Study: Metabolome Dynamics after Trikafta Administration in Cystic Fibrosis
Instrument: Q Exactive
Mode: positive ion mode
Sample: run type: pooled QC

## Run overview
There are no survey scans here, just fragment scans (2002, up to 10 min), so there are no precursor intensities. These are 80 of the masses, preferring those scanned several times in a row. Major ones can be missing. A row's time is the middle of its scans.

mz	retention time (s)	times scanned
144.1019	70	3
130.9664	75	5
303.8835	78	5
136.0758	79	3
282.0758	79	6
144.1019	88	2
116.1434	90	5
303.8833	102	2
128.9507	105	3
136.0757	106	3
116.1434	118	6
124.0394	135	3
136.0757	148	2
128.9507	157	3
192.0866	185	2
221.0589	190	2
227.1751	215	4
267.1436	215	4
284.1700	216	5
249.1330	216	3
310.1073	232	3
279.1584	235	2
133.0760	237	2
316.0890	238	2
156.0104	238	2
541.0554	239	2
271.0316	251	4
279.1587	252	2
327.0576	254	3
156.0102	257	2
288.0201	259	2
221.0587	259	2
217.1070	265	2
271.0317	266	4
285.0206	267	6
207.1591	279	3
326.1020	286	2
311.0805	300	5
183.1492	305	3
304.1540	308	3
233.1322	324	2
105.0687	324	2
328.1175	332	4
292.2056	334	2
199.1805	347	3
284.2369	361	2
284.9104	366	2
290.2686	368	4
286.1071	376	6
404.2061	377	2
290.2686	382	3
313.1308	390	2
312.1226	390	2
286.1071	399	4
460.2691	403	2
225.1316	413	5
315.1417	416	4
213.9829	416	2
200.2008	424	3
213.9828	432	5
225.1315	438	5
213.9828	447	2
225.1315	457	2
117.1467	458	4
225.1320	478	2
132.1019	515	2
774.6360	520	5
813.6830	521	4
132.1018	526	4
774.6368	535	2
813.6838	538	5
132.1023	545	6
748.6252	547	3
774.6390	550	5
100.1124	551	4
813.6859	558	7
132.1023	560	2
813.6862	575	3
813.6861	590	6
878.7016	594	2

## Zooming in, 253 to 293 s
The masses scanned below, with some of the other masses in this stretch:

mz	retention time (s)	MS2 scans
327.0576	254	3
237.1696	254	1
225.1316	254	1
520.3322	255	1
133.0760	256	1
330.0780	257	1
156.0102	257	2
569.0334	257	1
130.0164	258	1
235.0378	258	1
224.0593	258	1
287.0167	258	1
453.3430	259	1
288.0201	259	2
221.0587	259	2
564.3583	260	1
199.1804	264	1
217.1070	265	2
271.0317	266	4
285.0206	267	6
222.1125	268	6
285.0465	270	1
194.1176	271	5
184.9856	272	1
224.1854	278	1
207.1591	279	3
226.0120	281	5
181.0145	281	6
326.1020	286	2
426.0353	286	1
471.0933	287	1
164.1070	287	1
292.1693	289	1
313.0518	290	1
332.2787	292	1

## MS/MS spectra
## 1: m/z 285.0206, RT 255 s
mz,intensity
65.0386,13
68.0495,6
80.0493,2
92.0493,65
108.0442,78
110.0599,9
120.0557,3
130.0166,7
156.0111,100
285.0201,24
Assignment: Level 2: Sulfachloropyridazine | C10H9ClN4O2S | [M+H]+ | Nc1ccc(S(=O)(=O)Nc2ccc(Cl)nn2)cc1. Belongs to Benzenoids > Benzene and substituted derivatives.
Fragment ions:
285.0201 precursor
156.0111 C6H6NO2S+ (piece *S(=O)(=O)c1ccc(N)cc1)
130.0166 C4H5ClN3+ (piece *Nc1ccc(Cl)nn1)
120.0557 C6H6N3+
110.0599 C6H8NO+
108.0442 C6H6NO+
92.0493 C6H6N+ (piece *c1ccc(N)cc1)
68.0495 C4H6N+
65.0386 C5H5+

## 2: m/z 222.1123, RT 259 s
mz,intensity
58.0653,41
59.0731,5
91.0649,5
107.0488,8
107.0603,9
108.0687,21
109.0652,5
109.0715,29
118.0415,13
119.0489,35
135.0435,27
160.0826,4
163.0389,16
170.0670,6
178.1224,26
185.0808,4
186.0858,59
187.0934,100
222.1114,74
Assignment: The ion is C12H16NO3+.

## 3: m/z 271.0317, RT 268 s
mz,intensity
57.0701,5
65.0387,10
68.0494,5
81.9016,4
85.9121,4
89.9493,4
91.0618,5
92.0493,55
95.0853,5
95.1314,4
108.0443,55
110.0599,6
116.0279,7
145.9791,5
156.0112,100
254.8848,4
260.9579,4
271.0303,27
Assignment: Level 2: sulfamethizole | C9H10N4O2S2 | [M+H]+ | Cc1nnc(NS(=O)(=O)c2ccc(N)cc2)s1. Compound class: Benzene and substituted derivatives.
Fragment ions:
271.0303 precursor
156.0112 C6H6NO2S+ (piece *S(=O)(=O)c1ccc(N)cc1)
116.0279 C3H6N3S+
110.0599 C6H8NO+
108.0443 C6H6NO+
92.0493 C6H6N+ (piece *c1ccc(N)cc1)
68.0494 C4H6N+
65.0387 C5H5+

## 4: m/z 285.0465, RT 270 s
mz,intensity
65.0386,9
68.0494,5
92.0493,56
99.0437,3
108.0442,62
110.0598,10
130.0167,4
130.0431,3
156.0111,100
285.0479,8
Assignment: Putatively Sulfaethidole (C10H12N4O2S2, [M+H]+): N(c1nnc(CC)s1)S(=O)(=O)c1ccc(N)cc1. (Benzenoids / Benzene and substituted derivatives).
Fragment ions:
285.0479 precursor
156.0111 C6H6NO2S+ (piece *S(=O)(=O)c1ccc(N)cc1)
130.0431 C4H8N3S+ (piece *Nc1nnc(CC)s1)
110.0598 C6H8NO+
108.0442 C6H6NO+
92.0493 C6H6N+ (piece *c1ccc(N)cc1)
68.0494 C4H6N+
65.0386 C5H5+

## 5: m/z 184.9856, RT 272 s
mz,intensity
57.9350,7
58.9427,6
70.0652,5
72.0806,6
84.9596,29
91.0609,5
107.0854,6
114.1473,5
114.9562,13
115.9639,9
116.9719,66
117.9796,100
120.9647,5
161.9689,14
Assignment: Reads as inorganic or metal-containing ion. (p = 0.80)

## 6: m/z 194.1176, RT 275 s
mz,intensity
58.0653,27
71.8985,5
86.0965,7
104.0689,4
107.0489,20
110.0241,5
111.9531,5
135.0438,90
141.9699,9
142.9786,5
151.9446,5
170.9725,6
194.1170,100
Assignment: Tentatively (4-carboxyphenyl)methyl-trimethylazanium, C[N+](C)(C)Cc1ccc(C(=O)O)cc1 (C11H16NO2, [M]+). (p = 0.55).
Structure candidates for C11H16NO2 [M]+, most likely first:
(4-carboxyphenyl)methyl-trimethylazanium, C[N+](C)(C)Cc1ccc(C(=O)O)cc1 (0.55)
(3-carboxyphenyl)methyl-trimethylazanium, C[N+](C)(C)Cc1cccc(C(=O)O)c1 (0.06)
other (0.39)
Fragment ions:
194.1170 precursor
135.0438 C8H7O2+
110.0241 C5H4NO2+
107.0489 C7H7O+
86.0965 C5H12N+
58.0653 C3H8N+

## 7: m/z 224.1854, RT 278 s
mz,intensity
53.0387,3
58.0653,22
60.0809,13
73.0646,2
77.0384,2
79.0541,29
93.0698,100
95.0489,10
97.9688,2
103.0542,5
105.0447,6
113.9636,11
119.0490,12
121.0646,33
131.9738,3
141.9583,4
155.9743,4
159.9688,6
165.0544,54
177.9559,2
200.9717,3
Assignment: Best ion formula, uncertain: C10H26NO4+. (p = 0.65).
Fragment ions:
95.0489 C6H7O+
93.0698 C7H9+
79.0541 C6H7+

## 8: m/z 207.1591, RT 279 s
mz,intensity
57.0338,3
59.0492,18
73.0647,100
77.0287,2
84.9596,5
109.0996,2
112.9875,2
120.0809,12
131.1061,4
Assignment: Tentative formulas, best first: C10H23O4+, score 0.77. Top candidate: [M+H]+ of C10H22O4. Assuming C10H23O4+: peaks explained: 73.0647 C4H9O+, 59.0492 C3H7O+. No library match.

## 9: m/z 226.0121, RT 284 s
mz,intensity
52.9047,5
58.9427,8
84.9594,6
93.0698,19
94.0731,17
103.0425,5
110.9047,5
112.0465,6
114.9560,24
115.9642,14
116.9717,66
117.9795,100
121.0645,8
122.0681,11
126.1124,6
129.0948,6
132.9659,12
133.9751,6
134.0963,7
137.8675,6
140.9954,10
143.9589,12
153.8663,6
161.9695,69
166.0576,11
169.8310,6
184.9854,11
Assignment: Reads as inorganic or metal-containing ion. (p = 0.80)

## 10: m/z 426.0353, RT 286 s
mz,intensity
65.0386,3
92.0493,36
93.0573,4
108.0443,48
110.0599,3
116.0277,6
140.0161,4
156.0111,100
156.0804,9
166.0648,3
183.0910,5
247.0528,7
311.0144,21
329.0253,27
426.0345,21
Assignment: Likely formula C15H15N5O4S3 ([M+H]+, ion C15H16N5O4S3+). (p = 0.99). Class: Benzene and substituted derivatives.
Structure candidates for C15H15N5O4S3 [M+H]+, most likely first:
Cc1nnc(NS(=O)(=O)c2ccc(NS(=O)(=O)c3ccc(N)cc3)cc2)s1 (in silico) (0.22)
other (0.78)
Fragment ions:
426.0345 precursor
329.0253 C10H11N5O4S2+•
311.0144 C12H11N2O4S2+
247.0528 C12H11N2O2S+
156.0804 C11H10N+
156.0111 C6H6NO2S+
140.0161 C6H6NOS+
116.0277 C3H6N3S+
108.0443 C6H6NO+
92.0493 C6H6N+

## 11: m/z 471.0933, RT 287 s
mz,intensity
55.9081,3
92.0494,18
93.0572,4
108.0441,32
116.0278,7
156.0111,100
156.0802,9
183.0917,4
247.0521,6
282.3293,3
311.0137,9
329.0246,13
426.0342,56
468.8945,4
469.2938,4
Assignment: Precursor loses C2H7N to 426.0342. Low-mass fragments fit 156.0802 C11H10N+, 108.0441 C6H6NO+, 92.0494 C6H6N+. No confident formula. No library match.

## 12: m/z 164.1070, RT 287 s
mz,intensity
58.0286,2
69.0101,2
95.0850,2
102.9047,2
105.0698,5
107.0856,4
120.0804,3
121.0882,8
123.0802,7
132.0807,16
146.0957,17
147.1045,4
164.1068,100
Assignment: The ion is C10H14NO+. (p = 1.00).
Fragment ions:
164.1068 precursor
147.1045 C10H13N+•
146.0957 C10H12N+
132.0807 C9H10N+
123.0802 C8H11O+
121.0882 C8H11N+•
120.0804 C8H10N+
107.0856 C8H11+
105.0698 C8H9+
95.0850 C7H11+
58.0286 C2H4NO+

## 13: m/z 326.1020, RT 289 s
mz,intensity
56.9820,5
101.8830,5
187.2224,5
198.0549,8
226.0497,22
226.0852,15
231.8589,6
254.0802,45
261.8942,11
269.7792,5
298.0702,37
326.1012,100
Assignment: Likely formula C18H15NO5 ([M+H]+, ion C18H16NO5+). (p = 0.88).
Fragment ions:
326.1012 precursor
298.0702 C16H12NO5+
254.0802 C15H12NO3+
226.0852 C14H12NO2+
226.0497 C13H8NO3+
198.0549 C12H8NO2+

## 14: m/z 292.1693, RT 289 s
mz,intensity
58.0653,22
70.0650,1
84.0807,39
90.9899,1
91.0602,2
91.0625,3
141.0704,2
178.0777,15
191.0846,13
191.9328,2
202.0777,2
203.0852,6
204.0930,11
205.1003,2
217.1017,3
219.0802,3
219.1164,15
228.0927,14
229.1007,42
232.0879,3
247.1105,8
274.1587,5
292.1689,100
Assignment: Likely formula C20H21NO ([M+H]+, ion C20H22NO+). (p = 0.90). Class: Dibenzocycloheptenes.
Structure candidates for C20H21NO [M+H]+, most likely first:
CN(C)CCC=C1c2ccccc2C2OC2c2ccccc21 (0.24)
CN(C)CCC=C1c2ccccc2CC(=O)c2ccccc21 (in silico) (0.14)
other (0.62)
Fragment ions:
292.1689 precursor
274.1587 C20H20N+
247.1105 C18H15O+
229.1007 C18H13+
228.0927 C18H12+•
219.1164 C17H15+
219.0802 C16H11O+
217.1017 C17H13+
205.1003 C16H13+
204.0930 C16H12+•
203.0852 C16H11+
191.0846 C15H11+
178.0777 C14H10+•
141.0704 C11H9+
84.0807 C5H10N+
58.0653 C3H8N+

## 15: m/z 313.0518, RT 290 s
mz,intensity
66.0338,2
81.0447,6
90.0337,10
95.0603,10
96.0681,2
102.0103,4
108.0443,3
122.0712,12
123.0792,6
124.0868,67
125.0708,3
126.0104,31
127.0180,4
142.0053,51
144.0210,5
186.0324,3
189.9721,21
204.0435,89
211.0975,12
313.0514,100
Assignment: The ion is C12H14ClN4O2S+. (p = 0.99). Class: Benzene and substituted derivatives.
Fragment ions:
313.0514 precursor
211.0975 C12H11N4+
189.9721 C6H5ClNO2S+
144.0210 C6H7ClNO+
142.0053 C6H5ClNO+
126.0104 C6H5ClN+
124.0868 C6H10N3+
122.0712 C6H8N3+
102.0103 C4H5ClN+
95.0603 C5H7N2+
90.0337 C6H4N+
81.0447 C4H5N2+

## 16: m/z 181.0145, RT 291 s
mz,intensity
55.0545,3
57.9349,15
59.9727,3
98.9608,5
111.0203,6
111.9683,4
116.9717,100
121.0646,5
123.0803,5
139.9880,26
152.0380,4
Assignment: Reads as inorganic or metal-containing ion. (p = 0.80)

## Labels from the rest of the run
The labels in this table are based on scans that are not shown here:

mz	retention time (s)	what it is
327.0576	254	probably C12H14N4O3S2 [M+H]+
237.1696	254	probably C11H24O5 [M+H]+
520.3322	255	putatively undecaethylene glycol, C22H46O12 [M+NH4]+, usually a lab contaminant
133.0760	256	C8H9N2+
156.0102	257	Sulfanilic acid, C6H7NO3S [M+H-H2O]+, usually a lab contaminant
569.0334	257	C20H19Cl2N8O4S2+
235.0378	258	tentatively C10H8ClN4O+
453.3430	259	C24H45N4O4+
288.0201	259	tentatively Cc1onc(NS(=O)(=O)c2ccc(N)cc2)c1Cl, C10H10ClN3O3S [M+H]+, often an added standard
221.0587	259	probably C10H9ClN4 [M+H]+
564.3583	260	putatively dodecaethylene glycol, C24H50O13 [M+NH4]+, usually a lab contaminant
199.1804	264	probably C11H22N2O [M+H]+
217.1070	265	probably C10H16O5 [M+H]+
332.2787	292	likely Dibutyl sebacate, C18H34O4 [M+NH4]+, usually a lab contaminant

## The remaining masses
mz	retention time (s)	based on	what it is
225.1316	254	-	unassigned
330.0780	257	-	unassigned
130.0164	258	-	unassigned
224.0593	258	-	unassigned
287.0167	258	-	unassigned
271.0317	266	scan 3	putatively sulfamethizole, C9H10N4O2S2 [M+H]+, often an added standard
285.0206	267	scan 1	putatively Sulfachloropyridazine, C10H9ClN4O2S [M+H]+, often an added standard
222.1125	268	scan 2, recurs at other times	probably C12H16NO3+ (perhaps background, or a peak's tail)
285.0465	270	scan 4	putatively Sulfaethidole, C10H12N4O2S2 [M+H]+, often an added standard
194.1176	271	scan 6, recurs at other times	tentatively (4-carboxyphenyl)methyl-trimethylazanium, C11H16NO2 [M]+, usually a lab contaminant (perhaps background, or a peak's tail)
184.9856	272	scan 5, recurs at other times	probably an inorganic or metal-containing ion (perhaps background, or a peak's tail)
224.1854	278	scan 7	tentatively C10H26NO4+
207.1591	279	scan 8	unassigned
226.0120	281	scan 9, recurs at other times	probably an inorganic or metal-containing ion (perhaps background, or a peak's tail)
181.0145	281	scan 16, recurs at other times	probably an inorganic or metal-containing ion (perhaps background, or a peak's tail)
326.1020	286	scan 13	probably C18H15NO5 [M+H]+
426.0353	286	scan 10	probably C15H15N5O4S3 [M+H]+
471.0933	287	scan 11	unassigned
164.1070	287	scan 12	C10H14NO+
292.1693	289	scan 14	probably C20H21NO [M+H]+
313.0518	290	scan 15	C12H14ClN4O2S+